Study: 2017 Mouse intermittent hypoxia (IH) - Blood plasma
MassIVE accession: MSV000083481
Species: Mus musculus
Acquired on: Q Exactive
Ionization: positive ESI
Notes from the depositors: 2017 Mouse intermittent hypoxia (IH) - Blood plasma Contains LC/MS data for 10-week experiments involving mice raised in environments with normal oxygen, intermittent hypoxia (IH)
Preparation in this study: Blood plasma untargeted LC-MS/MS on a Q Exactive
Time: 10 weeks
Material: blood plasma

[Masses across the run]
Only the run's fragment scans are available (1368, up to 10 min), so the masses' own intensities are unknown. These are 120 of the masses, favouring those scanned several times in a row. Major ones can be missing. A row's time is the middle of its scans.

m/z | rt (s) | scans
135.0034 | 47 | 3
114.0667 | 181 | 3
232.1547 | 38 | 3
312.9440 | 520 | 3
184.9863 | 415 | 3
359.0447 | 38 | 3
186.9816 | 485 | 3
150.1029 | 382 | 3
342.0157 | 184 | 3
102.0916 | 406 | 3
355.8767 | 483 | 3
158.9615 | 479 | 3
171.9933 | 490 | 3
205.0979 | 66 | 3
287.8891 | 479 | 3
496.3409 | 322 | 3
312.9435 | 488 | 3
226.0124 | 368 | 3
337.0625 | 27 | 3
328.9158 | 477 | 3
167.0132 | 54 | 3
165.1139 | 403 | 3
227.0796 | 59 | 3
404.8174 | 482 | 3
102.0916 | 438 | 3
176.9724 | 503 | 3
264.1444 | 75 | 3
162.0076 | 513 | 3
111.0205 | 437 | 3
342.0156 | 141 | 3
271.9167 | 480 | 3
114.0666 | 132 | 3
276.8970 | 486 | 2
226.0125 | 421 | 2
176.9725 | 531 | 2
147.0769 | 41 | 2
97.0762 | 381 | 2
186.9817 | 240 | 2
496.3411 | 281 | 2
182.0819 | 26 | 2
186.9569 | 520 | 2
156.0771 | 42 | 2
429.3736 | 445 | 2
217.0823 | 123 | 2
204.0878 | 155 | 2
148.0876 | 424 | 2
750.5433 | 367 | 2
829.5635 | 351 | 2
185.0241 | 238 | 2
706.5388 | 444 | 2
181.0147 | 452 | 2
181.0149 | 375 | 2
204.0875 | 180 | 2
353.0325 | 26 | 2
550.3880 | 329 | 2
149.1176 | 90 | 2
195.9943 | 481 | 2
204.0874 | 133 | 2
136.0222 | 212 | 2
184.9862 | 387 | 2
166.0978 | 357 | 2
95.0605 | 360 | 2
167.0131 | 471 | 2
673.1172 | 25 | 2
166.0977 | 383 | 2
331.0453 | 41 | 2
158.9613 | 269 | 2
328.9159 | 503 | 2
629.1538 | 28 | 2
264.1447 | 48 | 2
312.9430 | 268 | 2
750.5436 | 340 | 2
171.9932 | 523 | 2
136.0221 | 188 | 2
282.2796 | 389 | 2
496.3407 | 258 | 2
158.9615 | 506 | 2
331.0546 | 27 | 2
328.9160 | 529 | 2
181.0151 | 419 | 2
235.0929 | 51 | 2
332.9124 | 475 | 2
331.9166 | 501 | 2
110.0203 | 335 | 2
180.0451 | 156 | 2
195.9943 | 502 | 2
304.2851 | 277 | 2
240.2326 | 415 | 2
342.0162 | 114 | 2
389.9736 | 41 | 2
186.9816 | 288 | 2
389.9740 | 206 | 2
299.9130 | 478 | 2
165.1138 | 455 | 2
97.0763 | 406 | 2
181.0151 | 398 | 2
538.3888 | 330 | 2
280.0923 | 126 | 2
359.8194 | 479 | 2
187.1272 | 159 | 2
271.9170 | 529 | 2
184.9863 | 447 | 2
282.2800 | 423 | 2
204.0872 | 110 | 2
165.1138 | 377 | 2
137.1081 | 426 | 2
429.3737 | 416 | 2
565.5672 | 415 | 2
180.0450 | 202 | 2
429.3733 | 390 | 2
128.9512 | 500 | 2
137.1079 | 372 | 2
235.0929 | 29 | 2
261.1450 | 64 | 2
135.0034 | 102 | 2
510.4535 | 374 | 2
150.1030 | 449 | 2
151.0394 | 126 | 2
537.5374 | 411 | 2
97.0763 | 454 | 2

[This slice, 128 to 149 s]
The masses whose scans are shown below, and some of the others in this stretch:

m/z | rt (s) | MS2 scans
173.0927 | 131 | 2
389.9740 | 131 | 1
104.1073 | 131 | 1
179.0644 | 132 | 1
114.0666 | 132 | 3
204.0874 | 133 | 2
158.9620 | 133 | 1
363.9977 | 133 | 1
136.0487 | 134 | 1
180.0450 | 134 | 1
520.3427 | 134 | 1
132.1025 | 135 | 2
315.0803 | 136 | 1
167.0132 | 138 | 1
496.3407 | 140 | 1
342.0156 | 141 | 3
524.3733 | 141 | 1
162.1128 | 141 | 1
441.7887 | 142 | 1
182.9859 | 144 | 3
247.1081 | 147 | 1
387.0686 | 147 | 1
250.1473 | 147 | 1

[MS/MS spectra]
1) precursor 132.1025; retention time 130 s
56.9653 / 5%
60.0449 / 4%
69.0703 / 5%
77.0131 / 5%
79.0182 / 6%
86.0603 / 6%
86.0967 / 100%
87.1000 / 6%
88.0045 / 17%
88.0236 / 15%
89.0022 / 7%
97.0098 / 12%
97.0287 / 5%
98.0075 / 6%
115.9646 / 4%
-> Likely formula C6H13NO2 ([M+H]+, ion C6H14NO2+).
Annotated peaks: 60.0449 C2H6NO+ (C4H8O lost); 69.0703 C5H9+ (CH5NO2 lost); 86.0603 C4H8NO+ (C2H6O lost); 86.0967 C5H12N+ (CH2O2 lost)
Candidates for C6H13NO2 [M+H]+, with the chance of each: Leucine, CC(C)CC(N)C(=O)O 34%; Isoleucine, CCC(C)C(N)C(=O)O 8%; Norleucine, CCCCC(N)C(=O)O 3%; other 55%

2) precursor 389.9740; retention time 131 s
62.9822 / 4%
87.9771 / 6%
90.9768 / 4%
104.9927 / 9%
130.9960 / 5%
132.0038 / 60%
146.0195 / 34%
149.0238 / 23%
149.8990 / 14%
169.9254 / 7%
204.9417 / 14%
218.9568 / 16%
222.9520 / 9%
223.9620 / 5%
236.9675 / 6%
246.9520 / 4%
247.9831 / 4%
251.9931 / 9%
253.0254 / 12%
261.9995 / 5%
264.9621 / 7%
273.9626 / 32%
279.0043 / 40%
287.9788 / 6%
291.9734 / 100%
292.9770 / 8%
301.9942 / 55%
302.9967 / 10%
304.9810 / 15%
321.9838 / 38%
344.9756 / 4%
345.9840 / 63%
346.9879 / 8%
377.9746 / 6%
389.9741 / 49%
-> Neutral losses: CO2 to 345.9840. Formula: undetermined. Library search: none.

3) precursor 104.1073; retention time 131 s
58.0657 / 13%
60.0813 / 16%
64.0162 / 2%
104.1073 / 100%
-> Ion formula C5H14NO+; adduct and structure open. Possibly formed in the source.
Annotated peaks: 58.0657 C3H8N+ (C2H6O lost); 60.0813 C3H10N+ (C2H4O lost); 104.1073 C5H14NO+ (precursor)

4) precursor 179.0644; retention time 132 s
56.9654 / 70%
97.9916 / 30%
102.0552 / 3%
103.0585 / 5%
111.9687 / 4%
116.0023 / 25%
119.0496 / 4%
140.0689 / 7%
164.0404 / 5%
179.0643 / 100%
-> Tentative composition C9H11N2S+. This spectrum alone may not be enough to confirm it. Much of the strong signal is not assigned to this ion.

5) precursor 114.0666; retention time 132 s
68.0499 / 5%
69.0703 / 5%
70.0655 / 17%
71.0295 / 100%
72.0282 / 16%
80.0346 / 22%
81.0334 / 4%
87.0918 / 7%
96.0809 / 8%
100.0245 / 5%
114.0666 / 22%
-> Tentative composition C4H8N3O+. This spectrum alone may not be enough to confirm it. Much of the strong signal is not assigned to this ion.

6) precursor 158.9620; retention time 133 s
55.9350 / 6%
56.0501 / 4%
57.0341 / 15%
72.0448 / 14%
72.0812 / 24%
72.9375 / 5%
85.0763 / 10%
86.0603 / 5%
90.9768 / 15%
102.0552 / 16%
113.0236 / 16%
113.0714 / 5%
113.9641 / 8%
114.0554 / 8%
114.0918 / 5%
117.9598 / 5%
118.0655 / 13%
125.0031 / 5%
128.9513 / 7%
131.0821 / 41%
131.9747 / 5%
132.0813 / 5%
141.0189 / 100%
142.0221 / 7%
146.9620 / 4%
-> Likely salt cluster ion. A better scan would help confirm this.

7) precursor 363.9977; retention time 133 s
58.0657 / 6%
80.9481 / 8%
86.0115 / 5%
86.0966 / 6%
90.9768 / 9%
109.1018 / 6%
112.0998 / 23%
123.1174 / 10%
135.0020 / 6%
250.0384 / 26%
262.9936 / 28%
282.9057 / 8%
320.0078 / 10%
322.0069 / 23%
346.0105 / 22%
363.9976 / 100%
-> Neutral losses: CO2 to 320.0078. Small ions: 123.1174 C9H15+, 109.1018 C8H13+, 86.0966 C5H12N+, 58.0657 C3H8N+. Possible markers: 86.0966 (leucine or isoleucine immonium). Formula: undetermined. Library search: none.

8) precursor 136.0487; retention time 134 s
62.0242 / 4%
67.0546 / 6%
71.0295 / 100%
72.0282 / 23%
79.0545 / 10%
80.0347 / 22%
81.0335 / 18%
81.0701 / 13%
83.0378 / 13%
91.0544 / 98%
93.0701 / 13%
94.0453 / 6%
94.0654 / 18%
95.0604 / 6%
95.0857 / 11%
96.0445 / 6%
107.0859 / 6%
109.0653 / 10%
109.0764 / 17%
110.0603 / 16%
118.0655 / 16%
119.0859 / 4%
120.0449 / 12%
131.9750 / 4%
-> Small ions: 81.0701 C6H9+, 67.0546 C5H7+. Formula: undetermined. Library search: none.

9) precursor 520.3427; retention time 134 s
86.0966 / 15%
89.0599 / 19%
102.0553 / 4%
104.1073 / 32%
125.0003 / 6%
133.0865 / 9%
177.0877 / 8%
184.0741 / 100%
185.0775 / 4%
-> Lipid: LPC 18:2 (C26H50NO7P, [M+H]+).
Annotated peaks: 86.0966 C5H12N+; 102.0553 C4H8NO2+; 104.1073 C5H14NO+; 125.0003 C2H6O4P+; 184.0741 C5H15NO4P+

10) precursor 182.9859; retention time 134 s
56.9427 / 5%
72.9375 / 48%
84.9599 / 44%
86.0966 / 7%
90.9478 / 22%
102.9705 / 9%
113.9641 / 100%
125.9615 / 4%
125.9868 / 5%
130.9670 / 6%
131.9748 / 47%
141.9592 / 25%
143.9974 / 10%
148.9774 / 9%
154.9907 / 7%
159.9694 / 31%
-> Likely inorganic or metal-containing ion.

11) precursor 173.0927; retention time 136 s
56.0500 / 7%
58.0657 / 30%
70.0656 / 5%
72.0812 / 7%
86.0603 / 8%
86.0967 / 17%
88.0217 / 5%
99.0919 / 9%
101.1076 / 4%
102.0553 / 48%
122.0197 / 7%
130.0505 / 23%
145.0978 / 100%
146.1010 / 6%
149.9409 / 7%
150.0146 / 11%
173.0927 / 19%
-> Tentative composition C7H13N2O3+.
Annotated peaks: 56.0500 C3H6N+; 58.0657 C3H8N+; 70.0656 C4H8N+; 72.0812 C4H10N+; 86.0603 C4H8NO+ (C3H5NO2 lost); 86.0967 C5H12N+ (C2HNO3 lost); 99.0919 C5H11N2+ (C2H2O3 lost); 101.1076 C5H13N2+ (C2O3 lost); 102.0553 C4H8NO2+ (C3H5NO lost); 130.0505 C5H8NO3+ (C2H5N lost); 145.0978 C6H13N2O2+ (CO lost); 173.0927 C7H13N2O3+ (precursor)

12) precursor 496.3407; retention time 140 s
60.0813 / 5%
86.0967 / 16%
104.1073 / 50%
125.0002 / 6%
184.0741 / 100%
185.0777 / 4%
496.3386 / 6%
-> lysophosphatidylcholine; LPC 16:0; C24H50NO7P; [M+H]+.
Annotated peaks: 60.0813 C3H10N+; 86.0967 C5H12N+; 104.1073 C5H14NO+; 125.0002 C2H6O4P+; 184.0741 C5H15NO4P+; 496.3386 C24H51NO7P+ (precursor)

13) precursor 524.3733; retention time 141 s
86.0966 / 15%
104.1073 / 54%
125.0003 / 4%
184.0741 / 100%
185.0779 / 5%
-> LPC 18:0, C26H54NO7P, [M+H]+; lysophosphatidylcholine by its class-specific fragments. The spectrum gives chain length, not branching or attachment site.
Annotated peaks: 86.0966 C5H12N+; 104.1073 C5H14NO+; 125.0003 C2H6O4P+; 184.0741 C5H15NO4P+

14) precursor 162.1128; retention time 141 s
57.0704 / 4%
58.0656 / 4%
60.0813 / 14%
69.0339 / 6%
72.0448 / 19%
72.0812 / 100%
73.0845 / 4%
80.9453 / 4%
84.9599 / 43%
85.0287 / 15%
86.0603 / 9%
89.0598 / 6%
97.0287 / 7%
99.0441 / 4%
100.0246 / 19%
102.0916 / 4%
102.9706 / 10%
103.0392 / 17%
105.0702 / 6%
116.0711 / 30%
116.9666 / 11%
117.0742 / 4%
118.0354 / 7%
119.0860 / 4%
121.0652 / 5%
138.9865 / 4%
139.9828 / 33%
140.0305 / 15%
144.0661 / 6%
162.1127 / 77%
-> Ion formula C7H16NO3+; adduct and structure open.
Annotated peaks: 57.0704 C4H9+; 58.0656 C3H8N+; 60.0813 C3H10N+; 69.0339 C4H5O+; 72.0448 C3H6NO+ (C4H10O2 lost); 72.0812 C4H10N+ (C3H6O3 lost); 85.0287 C4H5O2+; 86.0603 C4H8NO+ (C3H8O2 lost); 89.0598 C4H9O2+ (C3H7NO lost); 99.0441 C5H7O2+; 102.0916 C5H12NO+ (C2H4O2 lost); 103.0392 C4H7O3+ (C3H9N lost); 116.0711 C5H10NO2+ (C2H6O lost); 162.1127 C7H16NO3+ (precursor)

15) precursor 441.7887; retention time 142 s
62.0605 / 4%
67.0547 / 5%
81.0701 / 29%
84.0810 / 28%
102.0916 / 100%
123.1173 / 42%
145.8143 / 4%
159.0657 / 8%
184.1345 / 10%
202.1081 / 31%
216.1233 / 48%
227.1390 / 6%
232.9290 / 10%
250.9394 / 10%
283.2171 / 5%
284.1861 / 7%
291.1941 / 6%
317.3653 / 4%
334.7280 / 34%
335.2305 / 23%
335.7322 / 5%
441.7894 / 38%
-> Small ions: 123.1173 C9H15+, 84.0810 C5H10N+, 81.0701 C6H9+. Possible markers: 84.0810 (lysine or pipecolate immonium). Formula: undetermined. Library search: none.

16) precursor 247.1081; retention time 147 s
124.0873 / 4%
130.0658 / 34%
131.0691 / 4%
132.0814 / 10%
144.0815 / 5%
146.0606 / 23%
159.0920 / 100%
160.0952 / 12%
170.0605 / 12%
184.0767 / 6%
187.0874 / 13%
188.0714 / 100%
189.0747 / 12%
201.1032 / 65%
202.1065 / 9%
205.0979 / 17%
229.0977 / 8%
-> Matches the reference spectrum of N-Acetyltryptophan. Formula C13H14N2O3, ion [M+H]+, structure c1ccc2c(CC(NC(C)=O)C(=O)O)c[nH]c2c1.
Annotated peaks: 130.0658 C9H8N+ indolylmethyl (quinolinium); 132.0814 C9H10N+ (piece *Cc1c[nH]c2ccccc12); 144.0815 C10H10N+; 146.0606 C9H8NO+; 159.0920 C10H11N2+ tryptophan immonium; 170.0605 C11H8NO+ (C2H7NO2 lost); 184.0767 C12H10NO+ (CH5NO2 lost); 187.0874 C11H11N2O+ (C2H4O2 lost); 188.0714 C11H10NO2+ (piece *C(Cc1c[nH]c2ccccc12)C(=O)O); 201.1032 C12H13N2O+ (CH2O2 lost); 205.0979 C11H13N2O2+ (C2H2O lost); 229.0977 C13H13N2O2+ (H2O lost)

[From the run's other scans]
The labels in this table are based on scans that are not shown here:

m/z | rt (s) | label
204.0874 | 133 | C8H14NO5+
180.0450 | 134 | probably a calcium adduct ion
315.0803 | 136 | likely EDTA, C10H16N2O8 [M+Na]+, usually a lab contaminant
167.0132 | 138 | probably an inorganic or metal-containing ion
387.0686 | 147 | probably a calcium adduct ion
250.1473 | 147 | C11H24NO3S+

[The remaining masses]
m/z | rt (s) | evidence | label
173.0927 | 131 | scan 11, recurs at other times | tentatively C7H13N2O3+ (perhaps background, or a peak's tail)
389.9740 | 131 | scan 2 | no label
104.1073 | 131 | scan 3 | C5H14NO+
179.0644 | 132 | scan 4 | tentatively C9H11N2S+ (the spectrum may be mixed)
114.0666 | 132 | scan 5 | tentatively C4H8N3O+ (the spectrum may be mixed)
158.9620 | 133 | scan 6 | probably a salt cluster ion
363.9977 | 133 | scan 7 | no label
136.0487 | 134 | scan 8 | no label
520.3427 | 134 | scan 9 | LPC 18:2, C26H50NO7P [M+H]+
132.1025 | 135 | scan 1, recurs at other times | probably C6H13NO2 [M+H]+ (perhaps background, or a peak's tail)
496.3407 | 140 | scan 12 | LPC 16:0, C24H50NO7P [M+H]+
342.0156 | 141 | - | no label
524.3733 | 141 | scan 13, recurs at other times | LPC 18:0, C26H54NO7P [M+H]+ (perhaps background, or a peak's tail)
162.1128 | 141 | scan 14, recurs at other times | C7H16NO3+ (perhaps background, or a peak's tail)
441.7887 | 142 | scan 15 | no label
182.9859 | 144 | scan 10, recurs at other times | probably an inorganic or metal-containing ion (perhaps background, or a peak's tail)
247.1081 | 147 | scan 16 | putatively N-Acetyltryptophan, C13H14N2O3 [M+H]+